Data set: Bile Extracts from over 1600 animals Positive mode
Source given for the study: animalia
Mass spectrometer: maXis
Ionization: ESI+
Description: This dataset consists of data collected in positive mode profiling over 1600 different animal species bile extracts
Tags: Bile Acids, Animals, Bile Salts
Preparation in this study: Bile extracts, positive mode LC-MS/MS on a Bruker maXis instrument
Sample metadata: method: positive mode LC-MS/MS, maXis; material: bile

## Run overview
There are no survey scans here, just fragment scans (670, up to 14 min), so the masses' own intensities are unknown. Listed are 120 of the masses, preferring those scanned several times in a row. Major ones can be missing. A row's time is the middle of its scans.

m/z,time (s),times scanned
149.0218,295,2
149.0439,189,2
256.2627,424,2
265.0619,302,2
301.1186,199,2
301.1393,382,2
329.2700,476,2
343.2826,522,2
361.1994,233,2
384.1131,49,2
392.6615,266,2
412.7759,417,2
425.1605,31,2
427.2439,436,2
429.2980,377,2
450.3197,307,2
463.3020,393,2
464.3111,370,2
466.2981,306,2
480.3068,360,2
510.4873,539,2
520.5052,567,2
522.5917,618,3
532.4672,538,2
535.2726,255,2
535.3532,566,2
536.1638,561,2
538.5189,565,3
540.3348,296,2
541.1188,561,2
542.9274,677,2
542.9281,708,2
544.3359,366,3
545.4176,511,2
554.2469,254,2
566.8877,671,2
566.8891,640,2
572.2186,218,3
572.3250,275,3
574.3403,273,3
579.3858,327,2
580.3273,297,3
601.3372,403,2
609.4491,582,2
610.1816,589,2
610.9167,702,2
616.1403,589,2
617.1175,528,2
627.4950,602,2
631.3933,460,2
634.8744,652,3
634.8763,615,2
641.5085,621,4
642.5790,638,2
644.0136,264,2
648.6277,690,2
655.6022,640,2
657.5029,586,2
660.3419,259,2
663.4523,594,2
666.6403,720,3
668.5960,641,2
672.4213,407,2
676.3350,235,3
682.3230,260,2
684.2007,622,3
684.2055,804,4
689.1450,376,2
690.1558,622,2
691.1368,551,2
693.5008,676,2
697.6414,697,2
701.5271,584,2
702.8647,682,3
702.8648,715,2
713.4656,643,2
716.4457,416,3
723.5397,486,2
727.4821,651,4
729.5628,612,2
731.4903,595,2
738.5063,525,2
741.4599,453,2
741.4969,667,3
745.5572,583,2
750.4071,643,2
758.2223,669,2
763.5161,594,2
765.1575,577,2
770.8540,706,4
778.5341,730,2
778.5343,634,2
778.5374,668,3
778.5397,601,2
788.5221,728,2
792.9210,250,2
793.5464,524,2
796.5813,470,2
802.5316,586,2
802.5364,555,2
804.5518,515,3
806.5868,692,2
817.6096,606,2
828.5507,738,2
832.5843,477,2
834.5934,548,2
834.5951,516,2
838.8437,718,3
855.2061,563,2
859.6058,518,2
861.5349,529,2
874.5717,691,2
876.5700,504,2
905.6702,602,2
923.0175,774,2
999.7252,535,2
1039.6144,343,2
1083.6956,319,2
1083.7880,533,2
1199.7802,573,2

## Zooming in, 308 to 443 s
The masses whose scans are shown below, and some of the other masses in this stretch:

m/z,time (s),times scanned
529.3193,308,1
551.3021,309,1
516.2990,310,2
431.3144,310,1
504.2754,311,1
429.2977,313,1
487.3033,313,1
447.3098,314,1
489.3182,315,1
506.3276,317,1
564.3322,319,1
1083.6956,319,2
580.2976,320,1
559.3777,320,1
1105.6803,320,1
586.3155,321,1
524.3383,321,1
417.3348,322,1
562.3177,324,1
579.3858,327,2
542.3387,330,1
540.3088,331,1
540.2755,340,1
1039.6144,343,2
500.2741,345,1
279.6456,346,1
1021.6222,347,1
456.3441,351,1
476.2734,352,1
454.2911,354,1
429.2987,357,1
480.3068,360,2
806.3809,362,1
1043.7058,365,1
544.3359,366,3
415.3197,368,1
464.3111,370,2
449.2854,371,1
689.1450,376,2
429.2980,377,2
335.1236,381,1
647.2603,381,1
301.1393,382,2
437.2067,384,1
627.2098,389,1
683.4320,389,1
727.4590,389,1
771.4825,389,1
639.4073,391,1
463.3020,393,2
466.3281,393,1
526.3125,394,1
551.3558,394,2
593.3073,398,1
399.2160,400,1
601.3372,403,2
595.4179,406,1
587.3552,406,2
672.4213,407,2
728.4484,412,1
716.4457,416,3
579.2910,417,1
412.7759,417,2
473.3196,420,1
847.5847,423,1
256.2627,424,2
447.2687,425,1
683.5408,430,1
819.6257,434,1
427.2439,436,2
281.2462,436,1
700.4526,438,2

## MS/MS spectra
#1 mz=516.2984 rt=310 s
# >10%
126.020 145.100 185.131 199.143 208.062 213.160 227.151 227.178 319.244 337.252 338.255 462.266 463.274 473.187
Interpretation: Likely Taurocholic acid, CC(CCC(=O)NCCS(=O)(=O)O)C1CCC2C3C(O)CC4CC(O)CCC4(C)C3CC(O)C12C or a close isomer (C26H45NO7S, [M+H]+). Class: Steroids and steroid derivatives.
Assigned peaks: 145.100 = C11H13+; 185.131 = C14H17+; 208.062 = C7H14NO4S+; 227.178 = C17H23+; 462.266 = C26H40NO4S+ (loss of 3 H2O); 463.274 = C26H41NO4S+•
Candidates for C26H45NO7S [M+H]+, with the chance of each: Taurocholic acid, CC(CCC(=O)NCCS(=O)(=O)O)C1CCC2C3C(O)CC4CC(O)CCC4(C)C3CC(O)C12C 20%; CC(CCC(=O)NCCS(=O)(=O)O)C1CCC2C3(O)CCC4CC(O)CCC4(C)C3CC(O)C12C 7%; CC(CCC(=O)NCCS(=O)(=O)O)C1CCC2(O)C3C(O)CC4CC(O)CCC4(C)C3CCC12C 6%; other 67%

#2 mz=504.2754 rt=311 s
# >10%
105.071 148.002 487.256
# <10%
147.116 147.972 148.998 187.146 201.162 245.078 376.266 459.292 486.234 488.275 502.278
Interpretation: Ion C26H43NNaO5S+, likely [M+Na]+ of C26H43NO5S; structure open.
Assigned peaks: 147.116 = C11H15+; 187.146 = C14H19+; 201.162 = C15H21+; 376.266 = C23H38NOS+
Candidates for C26H43NO5S [M+Na]+, with the chance of each: CC(CCC(=O)NCCS(=O)(=O)O)C1CCC2C3CC=C4CC(O)CCC4(C)C3CCC12C 42%; other 58%

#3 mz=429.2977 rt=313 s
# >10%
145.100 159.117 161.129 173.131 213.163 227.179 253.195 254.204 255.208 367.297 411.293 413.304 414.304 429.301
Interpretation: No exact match. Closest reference: Varanic acid, CC(CCC(O)C(C)C(=O)O)C1CCC2C3C(O)CC4CC(O)CCC4(C)C3CC(O)C12C ([M+H-2H2O]+ 431.3156), shifted by -2.0157 (-H2). That gives C27H41O4+. The formula is firmer than the structure.
Assigned peaks: 145.100 = C11H13+; 159.117 = C12H15+; 173.131 = C13H17+; 213.163 = C16H21+; 227.179 = C17H23+; 253.195 = C19H25+; 255.208 = C19H27+; 367.297 = C26H39O+ (loss of CH2O3); 429.301 = C27H41O4+ (precursor)

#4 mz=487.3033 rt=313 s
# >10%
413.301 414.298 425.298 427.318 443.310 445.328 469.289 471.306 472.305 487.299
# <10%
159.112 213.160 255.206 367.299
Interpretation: Precursor loses H2O to 469.289, C2H2O3 to 413.301.

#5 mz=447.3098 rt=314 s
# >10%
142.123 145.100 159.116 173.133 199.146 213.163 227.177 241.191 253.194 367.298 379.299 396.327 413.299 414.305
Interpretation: Composition C27H43O5+; not identified further. Class: Steroids and steroid derivatives.
Assigned peaks: 145.100 = C11H13+; 159.116 = C12H15+; 173.133 = C13H17+; 199.146 = C15H19+; 213.163 = C16H21+; 227.177 = C17H23+; 253.194 = C19H25+; 367.298 = C26H39O+ (loss of CH4O4)

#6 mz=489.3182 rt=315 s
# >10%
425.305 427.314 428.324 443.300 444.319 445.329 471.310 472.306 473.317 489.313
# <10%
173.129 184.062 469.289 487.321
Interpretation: Composition C27H46NaO6+; not identified further. This scan alone may not settle the call.

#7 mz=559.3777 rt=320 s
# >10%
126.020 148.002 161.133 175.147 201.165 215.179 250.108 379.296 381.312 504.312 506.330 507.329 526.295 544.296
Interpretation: Ion C29H55N2O6S+, likely [M+NH4]+ of C29H51NO6S; structure open.
Assigned peaks: 175.147 = C13H19+; 201.165 = C12H25S+; 215.179 = C16H23+; 250.108 = C10H20NO4S+; 381.312 = C27H41O+; 506.330 = C29H48NO4S+ (loss of 2 H2O + NH3)
Candidates for C29H51NO6S [M+NH4]+, with the chance of each: 3alpha,7alpha-dihydroxy-5beta-cholestan-26-oyl taurine, CC(CCCC(C)C1CCC2C3C(O)CC4CC(O)CCC4(C)C3CCC12C)C(=O)NCCS(=O)(=O)O 45%; other 55%

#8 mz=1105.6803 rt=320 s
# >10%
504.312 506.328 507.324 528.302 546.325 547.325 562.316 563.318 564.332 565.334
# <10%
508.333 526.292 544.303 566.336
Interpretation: Comes out with scan 7, and together they fit one molecule, C29H51NO6S, as [M+NH4]+ there and [2M+Na]+ here. The ion is then C58H102N2NaO12S2+.

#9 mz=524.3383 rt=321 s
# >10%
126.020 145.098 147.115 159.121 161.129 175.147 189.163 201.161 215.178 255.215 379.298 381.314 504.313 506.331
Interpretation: Tentatively 3alpha,7alpha-dihydroxy-5beta-cholestan-26-oyl taurine, CC(CCCC(C)C1CCC2C3C(O)CC4CC(O)CCC4(C)C3CCC12C)C(=O)NCCS(=O)(=O)O or a related isomer (C29H51NO6S, [M+H-H2O]+). Class: Steroids and steroid derivatives.
Assigned peaks: 147.115 = C11H15+; 175.147 = C13H19+; 189.163 = C14H21+; 201.161 = C15H21+; 215.178 = C16H23+; 379.298 = C27H39O+
Candidates for C29H51NO6S [M+H-H2O]+, with the chance of each: 3alpha,7alpha-dihydroxy-5beta-cholestan-26-oyl taurine, CC(CCCC(C)C1CCC2C3C(O)CC4CC(O)CCC4(C)C3CCC12C)C(=O)NCCS(=O)(=O)O 41%; other 59%

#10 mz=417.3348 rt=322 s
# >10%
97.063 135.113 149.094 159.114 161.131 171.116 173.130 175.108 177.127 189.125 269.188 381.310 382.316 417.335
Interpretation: Composition C27H45O3+; not identified further. This scan alone may not settle the call.
Assigned peaks: 149.094 = C10H13O+; 161.131 = C12H17+; 171.116 = C13H15+; 173.130 = C13H17+; 177.127 = C12H17O+; 381.310 = C27H41O+ (loss of 2 H2O); 417.335 = C27H45O3+ (precursor)
Candidates for C27H44O3 [M+H]+, with the chance of each: Secalciferol, C=C1CCC(O)CC1=CC=C1CCCC2(C)C1CCC2C(C)CCC(O)C(C)(C)O 32%; Tigogenin, CC1CCC2(OC1)OC1CC3C4CCC5CC(O)CCC5(C)C4CCC3(C)C1C2C 13%; CC1=C(CCC(C)CO)OC2CC3C4CCC5CC(O)CCC5(C)C4CCC3(C)C12 13%; CC1COC(C2OC3CC4C5CCC6CC(O)CCC6(C)C5CCC4(C)C3C2C)C1 5%; other 37%

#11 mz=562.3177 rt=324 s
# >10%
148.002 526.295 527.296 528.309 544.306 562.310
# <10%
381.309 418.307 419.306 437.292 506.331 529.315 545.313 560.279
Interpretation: Tentative composition C29H49NNaO6S+. This scan alone may not settle the call.
Assigned peaks: 381.309 = C25H42NaO+; 437.292 = C22H45O6S+; 544.306 = C29H47NNaO5S+ (loss of H2O); 562.310 = C29H49NNaO6S+ (precursor)

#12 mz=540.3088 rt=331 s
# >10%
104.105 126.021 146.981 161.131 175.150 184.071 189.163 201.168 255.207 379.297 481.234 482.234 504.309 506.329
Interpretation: Tentative composition C28H47NO7P+.
Assigned peaks: 161.131 = C12H17+; 189.163 = C14H21+; 481.234 = C25H38O7P+ (loss of C3H9N)

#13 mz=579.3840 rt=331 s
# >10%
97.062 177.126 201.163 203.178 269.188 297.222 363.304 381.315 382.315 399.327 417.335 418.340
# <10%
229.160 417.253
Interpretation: Ion C33H55O8+, likely [M+H]+ of C33H54O8; structure open.
Assigned peaks: 177.126 = C12H17O+; 201.163 = C15H21+; 203.178 = C15H23+; 269.188 = C19H25O+; 381.315 = C27H41O+; 417.335 = C27H45O3+

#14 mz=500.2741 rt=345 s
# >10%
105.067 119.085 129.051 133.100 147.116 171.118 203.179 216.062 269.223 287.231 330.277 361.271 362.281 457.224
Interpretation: Candidate ion formulas, none certain: C23H44NNaO7P+ 0.36. Low-mass fragments fit 147.116 C11H15+, 133.100 C10H13+, 119.085 C9H11+.

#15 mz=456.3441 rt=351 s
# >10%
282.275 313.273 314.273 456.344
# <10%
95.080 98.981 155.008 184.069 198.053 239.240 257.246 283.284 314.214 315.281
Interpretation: Ion C27H47NNaO3+, likely [M+Na]+ of C27H47NO3; structure open. Class: Steroids and steroid derivatives. Another ion of the same compound would help confirm this.
Assigned peaks: 313.273 = C19H37O3+; 456.344 = C27H47NNaO3+ (precursor)

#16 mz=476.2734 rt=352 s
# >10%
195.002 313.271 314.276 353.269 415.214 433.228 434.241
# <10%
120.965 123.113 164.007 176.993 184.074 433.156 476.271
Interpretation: Level 3: C21H44NO7P | [M+Na]+ | LPE 16:0 or isomer.
Assigned peaks: 164.007 = C2H8NNaO4P+; 195.002 = C3H9NaO6P+; 313.271 = C19H37O3+; 433.228 = C19H39NaO7P+ (loss of C2H5N); 476.271 = C21H44NNaO7P+ (precursor)

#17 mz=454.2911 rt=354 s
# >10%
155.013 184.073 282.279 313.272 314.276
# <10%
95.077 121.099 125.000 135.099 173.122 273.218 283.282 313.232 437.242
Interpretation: Elutes with scan 16, and together they fit one molecule, C21H44NO7P, as [M+Na]+ there and [M+H]+ here. So this ion is probably C21H45NO7P+.
Assigned peaks: 282.279 = C18H36NO+; 313.272 = C19H37O3+

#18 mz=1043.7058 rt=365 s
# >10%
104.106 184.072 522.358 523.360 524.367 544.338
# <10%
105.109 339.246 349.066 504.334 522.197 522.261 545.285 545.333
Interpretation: Composition C52H105N2O14P2+; not identified further. Much of the strong signal is not assigned to this ion.

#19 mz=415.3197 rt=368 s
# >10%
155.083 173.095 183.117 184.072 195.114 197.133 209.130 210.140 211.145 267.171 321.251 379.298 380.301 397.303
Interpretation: Precursor loses 2 H2O to 379.298.

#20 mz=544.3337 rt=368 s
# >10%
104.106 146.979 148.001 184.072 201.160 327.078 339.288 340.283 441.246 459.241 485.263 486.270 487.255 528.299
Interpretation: Tentative composition C26H52NNaO7P+. Class: Glycerophospholipids.
Assigned peaks: 104.106 = C5H14NO+; 339.288 = C21H39O3+; 340.283 = C20H38NO3+; 485.263 = C23H43NaO7P+ (loss of C3H9N)

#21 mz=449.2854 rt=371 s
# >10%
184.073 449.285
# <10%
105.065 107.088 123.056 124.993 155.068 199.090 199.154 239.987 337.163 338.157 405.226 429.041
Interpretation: Low-mass fragments fit 105.065 C3H9N2O2+.

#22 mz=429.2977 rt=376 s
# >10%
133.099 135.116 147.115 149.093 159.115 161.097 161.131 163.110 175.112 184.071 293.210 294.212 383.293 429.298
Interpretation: Ion C27H41O4+, likely [M+H]+ of C27H40O4; structure open.
Assigned peaks: 133.099 = C10H13+; 135.116 = C10H15+; 147.115 = C11H15+; 159.115 = C12H15+; 161.131 = C12H17+; 163.110 = C11H15O+; 293.210 = C18H29O3+; 383.293 = C26H39O2+ (loss of CH2O2); 429.298 = C27H41O4+ (precursor)

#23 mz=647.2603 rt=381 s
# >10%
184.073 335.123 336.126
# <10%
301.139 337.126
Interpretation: Tentative composition C38H40NaO8+.
Assigned peaks: 335.123 = C19H20NaO4+

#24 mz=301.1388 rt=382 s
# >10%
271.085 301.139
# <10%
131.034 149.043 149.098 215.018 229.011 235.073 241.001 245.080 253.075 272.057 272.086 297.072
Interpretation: Tentative composition C16H22NaO4+. This scan alone may not settle the call.

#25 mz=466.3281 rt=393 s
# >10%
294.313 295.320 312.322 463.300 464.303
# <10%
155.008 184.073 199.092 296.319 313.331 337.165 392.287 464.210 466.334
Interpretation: Probably LPE O-18:1, C23H48NO6P, as [M+H]+.
Assigned peaks: 294.313 = C20H40N+; 312.322 = C20H42NO+; 392.287 = C20H43NO4P+ (loss of C3H6O2)

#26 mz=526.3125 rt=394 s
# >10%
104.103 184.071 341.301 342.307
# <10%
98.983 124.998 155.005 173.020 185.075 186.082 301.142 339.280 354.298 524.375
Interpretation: Tentatively the lipid LPS 18:0 (C24H48NO9P, [M+H]+).
Assigned peaks: 98.983 = H4O4P+; 124.998 = C2H6O4P+; 173.020 = C3H10O6P+; 341.301 = C21H41O3+; 354.298 = C21H40NO3+

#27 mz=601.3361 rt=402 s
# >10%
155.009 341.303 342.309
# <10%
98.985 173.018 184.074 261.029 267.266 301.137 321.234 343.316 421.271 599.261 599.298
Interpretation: Probably LPI 18:0, C27H53O12P, as [M+H]+.
Assigned peaks: 155.009 = C3H8O5P+; 261.029 = C13H10O4P+; 301.137 = C11H26O7P+; 341.303 = C21H41O3+; 421.271 = C21H42O6P+

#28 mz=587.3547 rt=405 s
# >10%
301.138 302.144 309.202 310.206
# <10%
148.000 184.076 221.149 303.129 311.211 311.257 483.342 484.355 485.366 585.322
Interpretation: Tentative composition C34H51O8+. This scan alone may not settle the call. Much of the strong signal is not assigned to this ion.

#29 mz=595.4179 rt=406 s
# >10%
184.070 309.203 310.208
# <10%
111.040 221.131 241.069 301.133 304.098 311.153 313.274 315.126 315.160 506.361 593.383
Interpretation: Tentative composition C32H60NaO8+.

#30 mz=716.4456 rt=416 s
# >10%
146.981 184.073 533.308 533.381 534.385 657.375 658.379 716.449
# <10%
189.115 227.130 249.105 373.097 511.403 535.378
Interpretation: Tentative composition C35H68NNaO10P+.
Assigned peaks: 146.981 = C2H5NaO4P+; 716.449 = C35H68NNaO10P+ (precursor)

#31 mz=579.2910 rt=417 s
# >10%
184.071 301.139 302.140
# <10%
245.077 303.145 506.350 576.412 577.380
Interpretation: Tentative composition C32H44NaO8+. This scan alone may not settle the call.
Assigned peaks: 301.139 = C16H22NaO4+

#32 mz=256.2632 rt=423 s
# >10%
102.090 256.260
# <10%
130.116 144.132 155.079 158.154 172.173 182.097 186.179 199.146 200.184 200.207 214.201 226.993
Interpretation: Tentative composition C16H34NO+.

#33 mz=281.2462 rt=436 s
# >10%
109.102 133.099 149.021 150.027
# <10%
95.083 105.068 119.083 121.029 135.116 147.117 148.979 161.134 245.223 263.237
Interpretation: Composition C18H33O2+; not identified further. This scan alone may not settle the call. Much of the strong signal is not assigned to this ion.

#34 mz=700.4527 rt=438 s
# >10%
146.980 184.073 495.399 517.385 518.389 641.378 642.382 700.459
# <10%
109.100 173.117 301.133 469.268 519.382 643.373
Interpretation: Ion C35H68NNaO9P+, likely [M+Na]+ of C35H68NO9P; structure open.
Assigned peaks: 109.100 = C8H13+; 146.980 = C2H5NaO4P+; 641.378 = C32H59NaO9P+ (loss of C3H9N)

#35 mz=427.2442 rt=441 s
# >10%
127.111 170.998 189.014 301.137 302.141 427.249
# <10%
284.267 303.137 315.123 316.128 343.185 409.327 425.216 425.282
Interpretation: Tentative composition C24H36NaO5+. This scan alone may not settle the call.

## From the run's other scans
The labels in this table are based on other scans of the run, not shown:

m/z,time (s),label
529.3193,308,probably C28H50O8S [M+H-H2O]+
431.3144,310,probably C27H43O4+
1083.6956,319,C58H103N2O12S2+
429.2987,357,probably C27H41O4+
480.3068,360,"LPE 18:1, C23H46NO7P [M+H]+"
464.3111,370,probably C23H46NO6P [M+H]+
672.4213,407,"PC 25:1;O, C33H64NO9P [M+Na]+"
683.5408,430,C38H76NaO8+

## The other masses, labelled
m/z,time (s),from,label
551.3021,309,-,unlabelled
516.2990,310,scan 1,"likely Taurocholic acid or an isomer, C26H45NO7S [M+H]+"
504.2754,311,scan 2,probably C26H43NO5S [M+Na]+
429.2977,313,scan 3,C27H41O4+
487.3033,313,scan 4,unlabelled
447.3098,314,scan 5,C27H43O5+
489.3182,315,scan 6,probably C27H46NaO6+
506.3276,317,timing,probably [M+H-2H2O]+ of the molecule that gives 524.3383 (C29H51NO6S)
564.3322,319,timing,probably [M+Na]+ of the molecule that gives 559.3777 (C29H51NO6S)
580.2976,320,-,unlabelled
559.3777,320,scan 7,probably C29H51NO6S [M+NH4]+
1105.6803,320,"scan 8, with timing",probably [2M+Na]+ of the molecule that gives 524.3383 (C29H51NO6S)
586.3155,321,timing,probably [M+2Na-H]+ of the molecule that gives 559.3777 (C29H51NO6S)
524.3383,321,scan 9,"tentatively 3alpha,7alpha-dihydroxy-5beta-cholestan-26-oyl taurine or an isomer, C29H51NO6S [M+H-H2O]+"
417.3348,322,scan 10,probably C27H45O3+
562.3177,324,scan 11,tentatively C29H49NNaO6S+
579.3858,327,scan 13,probably C33H54O8 [M+H]+
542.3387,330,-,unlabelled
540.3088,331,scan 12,tentatively C28H47NO7P+
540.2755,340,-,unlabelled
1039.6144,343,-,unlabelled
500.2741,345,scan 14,unlabelled
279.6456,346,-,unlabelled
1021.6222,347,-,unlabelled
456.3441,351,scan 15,probably C27H47NO3 [M+Na]+
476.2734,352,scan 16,"tentatively LPE 16:0 or an isomer, C21H44NO7P [M+Na]+"
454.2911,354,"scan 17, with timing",probably [M+H]+ of the molecule that gives 476.2734 (tentatively LPE 16:0 or an isomer)
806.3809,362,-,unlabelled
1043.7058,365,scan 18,probably C52H105N2O14P2+ (the spectrum may be mixed)
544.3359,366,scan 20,tentatively C26H52NNaO7P+
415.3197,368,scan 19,unlabelled
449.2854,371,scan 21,unlabelled
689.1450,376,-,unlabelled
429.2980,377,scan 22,probably C27H40O4 [M+H]+
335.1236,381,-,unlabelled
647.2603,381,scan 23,tentatively C38H40NaO8+
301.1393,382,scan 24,tentatively C16H22NaO4+
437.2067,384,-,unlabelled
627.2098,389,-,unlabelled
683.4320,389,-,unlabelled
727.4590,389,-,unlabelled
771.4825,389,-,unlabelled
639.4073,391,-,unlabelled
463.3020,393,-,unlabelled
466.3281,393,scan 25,"likely LPE O-18:1, C23H48NO6P [M+H]+"
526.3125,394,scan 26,"tentatively LPS 18:0, C24H48NO9P [M+H]+"
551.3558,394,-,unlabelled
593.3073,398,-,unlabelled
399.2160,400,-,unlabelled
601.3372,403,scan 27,"likely LPI 18:0, C27H53O12P [M+H]+"
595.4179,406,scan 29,tentatively C32H60NaO8+
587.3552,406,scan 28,tentatively C34H51O8+ (the spectrum may be mixed)
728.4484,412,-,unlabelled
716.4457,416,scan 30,tentatively C35H68NNaO10P+
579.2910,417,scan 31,tentatively C32H44NaO8+
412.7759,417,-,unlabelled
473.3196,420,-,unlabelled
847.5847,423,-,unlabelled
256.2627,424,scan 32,tentatively C16H34NO+
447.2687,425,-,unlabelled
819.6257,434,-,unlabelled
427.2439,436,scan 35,tentatively C24H36NaO5+
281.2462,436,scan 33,probably C18H33O2+ (the spectrum may be mixed)
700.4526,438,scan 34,probably C35H68NO9P [M+Na]+

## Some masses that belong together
- At 320 s, 3 masses probably come from one molecule, C29H51NO6S: 559.3777 [M+NH4]+, 564.3322 [M+Na]+ and 586.3155 [M+2Na-H]+.
- At 321 s, 3 masses probably come from one molecule, tentatively 3alpha,7alpha-dihydroxy-5beta-cholestan-26-oyl taurine or an isomer (C29H51NO6S): 524.3383 [M+H-H2O]+, 506.3276 [M+H-2H2O]+ and 1105.6803 [2M+Na]+.
- At 352 s, 2 masses probably come from one molecule, tentatively LPE 16:0 or an isomer (C21H44NO7P): 476.2734 [M+Na]+ and 454.2911 [M+H]+.